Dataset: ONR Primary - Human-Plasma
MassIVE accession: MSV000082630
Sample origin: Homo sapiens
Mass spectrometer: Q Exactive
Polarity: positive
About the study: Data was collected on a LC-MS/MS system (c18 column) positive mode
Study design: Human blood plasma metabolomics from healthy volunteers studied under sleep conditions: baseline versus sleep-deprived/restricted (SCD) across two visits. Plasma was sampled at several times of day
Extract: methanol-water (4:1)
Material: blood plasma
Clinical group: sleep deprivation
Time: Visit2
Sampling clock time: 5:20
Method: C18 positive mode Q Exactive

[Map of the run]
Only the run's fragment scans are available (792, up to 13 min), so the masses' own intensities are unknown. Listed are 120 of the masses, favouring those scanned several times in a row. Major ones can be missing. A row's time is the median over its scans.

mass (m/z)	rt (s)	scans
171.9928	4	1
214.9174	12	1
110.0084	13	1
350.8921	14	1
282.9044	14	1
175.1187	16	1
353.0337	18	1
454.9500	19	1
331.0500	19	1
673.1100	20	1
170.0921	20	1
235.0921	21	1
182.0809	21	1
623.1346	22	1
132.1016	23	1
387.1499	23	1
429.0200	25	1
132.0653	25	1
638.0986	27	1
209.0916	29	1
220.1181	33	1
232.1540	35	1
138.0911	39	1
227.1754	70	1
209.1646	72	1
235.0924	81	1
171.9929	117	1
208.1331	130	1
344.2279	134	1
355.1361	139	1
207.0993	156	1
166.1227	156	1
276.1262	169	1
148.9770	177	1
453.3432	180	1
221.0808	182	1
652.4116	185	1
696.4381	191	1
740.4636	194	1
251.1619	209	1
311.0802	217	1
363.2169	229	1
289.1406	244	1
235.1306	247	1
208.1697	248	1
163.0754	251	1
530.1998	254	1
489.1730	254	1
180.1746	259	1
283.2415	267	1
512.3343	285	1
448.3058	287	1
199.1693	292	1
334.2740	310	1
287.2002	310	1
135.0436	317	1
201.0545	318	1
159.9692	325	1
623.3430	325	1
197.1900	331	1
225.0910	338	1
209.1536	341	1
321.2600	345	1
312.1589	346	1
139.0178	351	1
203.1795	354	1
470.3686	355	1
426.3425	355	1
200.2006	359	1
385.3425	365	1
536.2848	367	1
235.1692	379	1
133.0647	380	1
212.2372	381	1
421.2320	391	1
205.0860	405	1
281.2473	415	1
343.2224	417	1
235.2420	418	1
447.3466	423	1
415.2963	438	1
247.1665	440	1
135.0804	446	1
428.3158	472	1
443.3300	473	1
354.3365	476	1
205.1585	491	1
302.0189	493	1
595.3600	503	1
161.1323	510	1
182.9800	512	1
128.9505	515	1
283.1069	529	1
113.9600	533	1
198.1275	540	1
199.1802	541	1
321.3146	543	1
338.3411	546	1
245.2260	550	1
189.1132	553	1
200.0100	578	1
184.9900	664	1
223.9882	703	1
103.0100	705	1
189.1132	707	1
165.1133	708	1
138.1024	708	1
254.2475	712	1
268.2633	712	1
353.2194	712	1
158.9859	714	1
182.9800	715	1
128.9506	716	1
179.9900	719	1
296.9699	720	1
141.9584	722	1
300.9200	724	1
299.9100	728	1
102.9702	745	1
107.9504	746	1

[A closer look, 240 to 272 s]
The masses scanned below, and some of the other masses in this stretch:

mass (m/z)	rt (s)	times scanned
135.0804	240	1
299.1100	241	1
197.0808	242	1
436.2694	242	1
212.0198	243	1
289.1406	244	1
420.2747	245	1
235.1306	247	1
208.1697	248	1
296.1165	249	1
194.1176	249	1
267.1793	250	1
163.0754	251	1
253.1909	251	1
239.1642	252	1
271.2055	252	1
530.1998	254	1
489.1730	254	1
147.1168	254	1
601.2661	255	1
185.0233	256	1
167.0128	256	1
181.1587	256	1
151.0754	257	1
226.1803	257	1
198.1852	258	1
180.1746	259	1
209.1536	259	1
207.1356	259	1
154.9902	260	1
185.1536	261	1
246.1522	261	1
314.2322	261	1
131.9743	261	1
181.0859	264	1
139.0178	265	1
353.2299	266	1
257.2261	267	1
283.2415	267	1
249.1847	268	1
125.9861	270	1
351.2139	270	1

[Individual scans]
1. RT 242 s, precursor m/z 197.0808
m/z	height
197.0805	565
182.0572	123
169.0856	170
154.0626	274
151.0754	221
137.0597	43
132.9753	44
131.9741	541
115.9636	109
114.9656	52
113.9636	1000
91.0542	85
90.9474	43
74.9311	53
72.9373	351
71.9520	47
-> Ion C10H13O4+, likely [M+H]+ of C10H12O4; structure open. Much of the strong signal is not assigned to this ion.

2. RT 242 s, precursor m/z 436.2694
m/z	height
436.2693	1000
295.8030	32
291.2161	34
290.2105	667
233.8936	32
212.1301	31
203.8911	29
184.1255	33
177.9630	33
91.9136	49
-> Ion formula probably C24H38NO6+. (p = 0.72).
Annotated peaks:
- m/z 290.2105 C18H28NO2+ (loss of C6H10O4)
- m/z 436.2693 C24H38NO6+ precursor

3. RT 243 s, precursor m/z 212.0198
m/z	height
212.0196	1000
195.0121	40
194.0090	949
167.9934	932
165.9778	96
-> [M+H]+ of C9H9NOS2, probably 2-(1,3-benzothiazol-2-ylsulfanyl)ethanol, OCCSc1nc2ccccc2s1. (p = 0.79).
Structure candidates for C9H9NOS2 [M+H]+, most likely first:
- 2-(1,3-benzothiazol-2-ylsulfanyl)ethanol, OCCSc1nc2ccccc2s1 (0.79)
- not listed (0.21)
Annotated peaks:
- m/z 165.9778 C7H4NS2+ (loss of C2H6O)
- m/z 167.9934 C7H6NS2+ (loss of C2H4O)
- m/z 194.0090 C9H8NS2+ (loss of H2O)
- m/z 212.0196 C9H10NOS2+ precursor

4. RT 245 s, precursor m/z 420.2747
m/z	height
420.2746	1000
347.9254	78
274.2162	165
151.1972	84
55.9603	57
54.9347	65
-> Ion formula probably C24H38NO5+.

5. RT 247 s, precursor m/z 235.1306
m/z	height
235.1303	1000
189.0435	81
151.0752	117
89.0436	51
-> Ion formula probably C12H20NaO3+.

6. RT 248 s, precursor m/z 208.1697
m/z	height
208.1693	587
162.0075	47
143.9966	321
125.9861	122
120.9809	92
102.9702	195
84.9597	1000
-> Ion formula probably C13H22NO+. This scan alone may not settle the call. Much of the strong signal is not assigned to this ion.

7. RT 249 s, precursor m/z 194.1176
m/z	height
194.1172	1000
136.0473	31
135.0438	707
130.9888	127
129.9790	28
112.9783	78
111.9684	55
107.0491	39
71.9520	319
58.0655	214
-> Ion C11H16NO2+, likely [M]+ of C11H16NO2; structure open. (p = 0.81).
Structure candidates for C11H16NO2 [M]+, most likely first:
- (4-carboxyphenyl)methyl-trimethylazanium, C[N+](C)(C)Cc1ccc(C(=O)O)cc1 (0.48)
- (3-carboxyphenyl)methyl-trimethylazanium, C[N+](C)(C)Cc1cccc(C(=O)O)c1 (0.03)
- not listed (0.49)
Annotated peaks:
- m/z 58.0655 C3H8N+ (loss of C8H8O2)
- m/z 107.0491 C7H7O+ (loss of C4H9NO)
- m/z 135.0438 C8H7O2+ (loss of C3H9N)
- m/z 194.1172 C11H16NO2+ precursor

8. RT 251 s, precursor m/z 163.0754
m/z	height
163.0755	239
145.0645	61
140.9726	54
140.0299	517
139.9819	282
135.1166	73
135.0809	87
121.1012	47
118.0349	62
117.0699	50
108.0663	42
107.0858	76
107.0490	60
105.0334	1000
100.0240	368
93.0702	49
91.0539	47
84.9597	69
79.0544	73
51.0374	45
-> Composition C10H11O2+; not identified further.

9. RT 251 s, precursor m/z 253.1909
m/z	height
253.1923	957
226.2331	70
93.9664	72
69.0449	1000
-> Ion formula probably C14H25N2O2+. (p = 0.89).
Structure candidates for C14H24N2O2 [M+H]+, most likely first:
- 11-imidazol-1-ylundecanoic acid, O=C(O)CCCCCCCCCCn1ccnc1 (0.22)
- not listed (0.78)
Annotated peaks:
- m/z 69.0449 C3H5N2+ (loss of C11H20O2)
- m/z 253.1923 C14H25N2O2+ precursor

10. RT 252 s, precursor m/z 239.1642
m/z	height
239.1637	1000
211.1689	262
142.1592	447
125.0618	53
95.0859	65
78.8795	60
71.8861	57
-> Composition C14H23O3+; not identified further. This scan alone may not settle the call.

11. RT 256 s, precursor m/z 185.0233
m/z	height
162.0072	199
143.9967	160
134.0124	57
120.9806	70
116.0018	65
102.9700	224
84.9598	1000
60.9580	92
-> Probably not a sample metabolite as such: calcium adduct ion, CaC5H9N2O3+. (p = 0.93)

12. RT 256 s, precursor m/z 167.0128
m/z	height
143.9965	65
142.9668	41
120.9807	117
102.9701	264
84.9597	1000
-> Reads as inorganic or metal-containing ion. (p = 0.80)

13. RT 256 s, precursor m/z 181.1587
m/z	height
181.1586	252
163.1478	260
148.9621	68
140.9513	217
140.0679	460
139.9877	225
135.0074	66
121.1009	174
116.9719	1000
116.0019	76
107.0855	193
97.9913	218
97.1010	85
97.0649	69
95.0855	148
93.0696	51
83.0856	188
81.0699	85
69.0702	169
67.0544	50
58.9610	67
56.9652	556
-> Composition C12H21O+; not identified further. This ion alone may not settle the call. Much of the strong signal is not assigned to this ion.

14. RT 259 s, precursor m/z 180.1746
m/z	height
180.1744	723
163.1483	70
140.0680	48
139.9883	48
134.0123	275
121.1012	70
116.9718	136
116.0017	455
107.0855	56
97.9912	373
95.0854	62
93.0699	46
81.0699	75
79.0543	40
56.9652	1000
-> Composition C12H22N+; not identified further. May be an in-source fragment. Much of the strong signal is not assigned to this ion.

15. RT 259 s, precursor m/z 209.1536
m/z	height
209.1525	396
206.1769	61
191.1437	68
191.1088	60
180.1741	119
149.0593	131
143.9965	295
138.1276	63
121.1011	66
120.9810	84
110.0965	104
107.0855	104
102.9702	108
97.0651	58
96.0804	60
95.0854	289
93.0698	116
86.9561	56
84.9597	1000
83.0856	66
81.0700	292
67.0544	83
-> Composition C13H21O2+; not identified further. Much of the strong signal is not assigned to this ion.

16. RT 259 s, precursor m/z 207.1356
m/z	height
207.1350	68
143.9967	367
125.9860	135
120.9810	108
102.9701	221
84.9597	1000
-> Composition C11H20NaO2+; not identified further. This ion alone may not settle the call. Much of the strong signal is not assigned to this ion.

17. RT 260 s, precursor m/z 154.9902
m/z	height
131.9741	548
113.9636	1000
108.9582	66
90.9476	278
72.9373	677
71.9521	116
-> Reads as inorganic or metal-containing ion. (p = 0.80)

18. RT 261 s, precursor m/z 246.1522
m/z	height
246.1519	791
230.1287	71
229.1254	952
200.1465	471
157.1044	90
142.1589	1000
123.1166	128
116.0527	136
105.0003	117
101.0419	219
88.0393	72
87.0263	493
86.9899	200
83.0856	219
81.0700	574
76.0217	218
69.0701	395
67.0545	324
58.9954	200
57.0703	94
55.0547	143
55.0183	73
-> [M+H]+ of C12H23NO2S, probably 2-octyl-1,3-thiazolidine-4-carboxylic acid, CCCCCCCCC1NC(C(=O)O)CS1. (p = 0.70). Likely class: Carboxylic acids and derivatives.
Structure candidates for C12H23NO2S [M+H]+, most likely first:
- 2-octyl-1,3-thiazolidine-4-carboxylic acid, CCCCCCCCC1NC(C(=O)O)CS1 (0.70)
- not listed (0.30)
Annotated peaks:
- m/z 55.0183 C3H3O+ (loss of C9H21NOS)
- m/z 55.0547 C4H7+ (loss of C8H17NO2S)
- m/z 57.0703 C4H9+ (loss of C8H15NO2S)
- m/z 58.9954 C2H3S+ (loss of C10H21NO2)
- m/z 67.0545 C5H7+ (loss of C7H17NO2S)
- m/z 69.0701 C5H9+ (loss of C7H15NO2S)
- m/z 76.0217 C2H6NS+ (loss of C10H18O2)
- m/z 81.0700 C6H9+ (loss of C6H15NO2S)
- m/z 83.0856 C6H11+ (loss of C6H13NO2S)
- m/z 86.9899 C3H3OS+ (loss of C9H21NO)
- m/z 87.0263 C4H7S+ (loss of C8H17NO2)
- m/z 88.0393 C3H6NO2+ (loss of C9H18S)
- m/z 101.0419 C5H9S+ (loss of C7H15NO2)
- m/z 105.0003 C3H5O2S+ (loss of C9H19N)
- m/z 116.0527 C5H10NS+ (loss of C7H14O2)
- m/z 123.1166 C9H15+ (loss of C3H9NO2S)
- m/z 142.1589 C9H20N+ (loss of C3H4O2S)
- m/z 157.1044 C9H17S+ (loss of C3H7NO2)
- m/z 200.1465 C11H22NS+ (loss of CH2O2)
- m/z 229.1254 C12H21O2S+ (loss of NH3)
- m/z 246.1519 C12H24NO2S+ precursor

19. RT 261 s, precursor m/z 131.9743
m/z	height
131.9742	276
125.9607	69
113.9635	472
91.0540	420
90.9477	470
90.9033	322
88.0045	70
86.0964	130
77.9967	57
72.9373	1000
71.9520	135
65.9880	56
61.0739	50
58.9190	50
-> Reads as inorganic or metal-containing ion. (p = 0.80)

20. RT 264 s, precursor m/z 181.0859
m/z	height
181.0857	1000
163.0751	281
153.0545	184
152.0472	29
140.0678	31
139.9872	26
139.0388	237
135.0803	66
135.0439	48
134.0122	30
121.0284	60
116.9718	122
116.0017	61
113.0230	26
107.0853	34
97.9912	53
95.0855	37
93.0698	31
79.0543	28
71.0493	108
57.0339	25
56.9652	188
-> Ion C10H13O3+, likely [M+H]+ of C10H12O3; structure open. (p = 0.79).
Structure candidates for C10H12O3 [M+H]+, most likely first:
- 1-(2,4-Dihydroxyphenyl)-1-butanone, CCCC(=O)c1ccc(O)cc1O (0.07)
- 4-hydroxy-6-[(E)-pent-1-enyl]pyran-2-one, CCCC=Cc1cc(O)cc(=O)o1 (0.05)
- not listed (0.88)
Annotated peaks:
- m/z 57.0339 C3H5O+ (loss of C7H8O2)
- m/z 71.0493 C4H7O+ (loss of C6H6O2)
- m/z 79.0543 C6H7+ (loss of C4H6O3)
- m/z 93.0698 C7H9+ (loss of C3H4O3)
- m/z 95.0855 C7H11+ (loss of C3H2O3)
- m/z 107.0853 C8H11+ (loss of C2H2O3)
- m/z 113.0230 C5H5O3+ (loss of C5H8)
- m/z 121.0284 C7H5O2+ (loss of C3H8O)
- m/z 135.0439 C8H7O2+ (loss of C2H6O)
- m/z 135.0803 C9H11O+ (loss of CH2O2)
- m/z 139.0388 C7H7O3+ (loss of C3H6)
- m/z 152.0472 C8H8O3+•
- m/z 153.0545 C8H9O3+ (loss of C2H4)
- m/z 163.0751 C10H11O2+ (loss of H2O)
- m/z 181.0857 C10H13O3+ precursor

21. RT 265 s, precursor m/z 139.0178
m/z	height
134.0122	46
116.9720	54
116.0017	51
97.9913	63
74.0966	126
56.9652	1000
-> Reads as inorganic or metal-containing ion. (p = 0.80)

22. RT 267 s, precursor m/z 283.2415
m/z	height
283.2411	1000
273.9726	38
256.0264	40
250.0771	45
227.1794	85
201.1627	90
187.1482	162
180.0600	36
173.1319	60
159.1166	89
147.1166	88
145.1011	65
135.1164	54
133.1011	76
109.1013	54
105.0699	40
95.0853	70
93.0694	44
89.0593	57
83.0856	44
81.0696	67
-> Ion formula probably C21H31+. (p = 0.77).
Structure candidates for C21H34O2 [M+H-2H2O]+, most likely first:
- C=CC1CCC2C3C(O)CC4CC(O)CCC4(C)C3CCC12C (0.19)
- C=CC1CCC2C3CCC4CC(O)CCC4(C)C3CC(O)C12C (0.07)
- 3alpha-hydroxy-5alpha-pregnan-20-one, CC(=O)C1CCC2C3CCC4CC(O)CCC4(C)C3CCC12C (0.06)
- not listed (0.68)
Annotated peaks:
- m/z 81.0696 C6H9+
- m/z 83.0856 C6H11+
- m/z 93.0694 C7H9+ (loss of C14H22)
- m/z 95.0853 C7H11+ (loss of C14H20)
- m/z 105.0699 C8H9+ (loss of C13H22)
- m/z 109.1013 C8H13+ (loss of C13H18)
- m/z 133.1011 C10H13+ (loss of C11H18)
- m/z 135.1164 C10H15+ (loss of C11H16)
- m/z 145.1011 C11H13+ (loss of C10H18)
- m/z 147.1166 C11H15+ (loss of C10H16)
- m/z 159.1166 C12H15+ (loss of C9H16)
- m/z 173.1319 C13H17+ (loss of C8H14)
- m/z 187.1482 C14H19+ (loss of C7H12)
- m/z 201.1627 C15H21+ (loss of C6H10)
- m/z 227.1794 C17H23+ (loss of C4H8)
- m/z 283.2411 C21H31+ precursor

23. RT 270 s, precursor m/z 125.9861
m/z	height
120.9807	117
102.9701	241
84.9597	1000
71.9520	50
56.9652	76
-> Probably not a sample metabolite as such: calcium adduct ion, CaC3H4NO2+. (p = 0.65)

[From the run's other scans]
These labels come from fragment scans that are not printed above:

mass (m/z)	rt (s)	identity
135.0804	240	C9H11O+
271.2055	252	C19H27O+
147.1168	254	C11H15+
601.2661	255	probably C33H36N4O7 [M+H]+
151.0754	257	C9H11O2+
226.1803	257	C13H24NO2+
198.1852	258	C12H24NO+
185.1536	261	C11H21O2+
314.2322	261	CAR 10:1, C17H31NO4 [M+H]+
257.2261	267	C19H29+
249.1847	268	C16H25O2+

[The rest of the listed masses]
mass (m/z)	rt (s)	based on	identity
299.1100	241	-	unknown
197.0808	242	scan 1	probably C10H12O4 [M+H]+ (the spectrum may be mixed)
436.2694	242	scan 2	tentatively C24H38NO6+
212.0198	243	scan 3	likely 2-(1,3-benzothiazol-2-ylsulfanyl)ethanol, C9H9NOS2 [M+H]+, usually a lab contaminant
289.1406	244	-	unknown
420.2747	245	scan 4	tentatively C24H38NO5+
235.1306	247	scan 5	tentatively C12H20NaO3+
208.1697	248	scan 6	tentatively C13H22NO+ (the spectrum may be mixed)
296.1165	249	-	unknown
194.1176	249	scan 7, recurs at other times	probably C11H16NO2 [M]+ (perhaps background, or a peak's tail)
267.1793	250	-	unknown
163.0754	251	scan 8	probably C10H11O2+
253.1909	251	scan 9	tentatively C14H25N2O2+
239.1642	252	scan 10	probably C14H23O3+
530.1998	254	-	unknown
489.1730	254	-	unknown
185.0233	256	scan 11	probably a calcium adduct ion
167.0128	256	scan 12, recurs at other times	probably an inorganic or metal-containing ion (perhaps background, or a peak's tail)
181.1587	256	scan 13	probably C12H21O+ (the spectrum may be mixed)
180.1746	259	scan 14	probably C12H22N+ (the spectrum may be mixed)
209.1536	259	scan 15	probably C13H21O2+ (the spectrum may be mixed)
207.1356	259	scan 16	probably C11H20NaO2+ (the spectrum may be mixed)
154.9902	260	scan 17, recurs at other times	probably an inorganic or metal-containing ion (perhaps background, or a peak's tail)
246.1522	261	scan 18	likely 2-octyl-1,3-thiazolidine-4-carboxylic acid, C12H23NO2S [M+H]+
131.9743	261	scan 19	probably an inorganic or metal-containing ion
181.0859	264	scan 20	probably C10H12O3 [M+H]+
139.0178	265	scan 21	probably an inorganic or metal-containing ion
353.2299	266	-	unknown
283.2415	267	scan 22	tentatively C21H31+
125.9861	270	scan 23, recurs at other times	probably a calcium adduct ion (perhaps background, or a peak's tail)
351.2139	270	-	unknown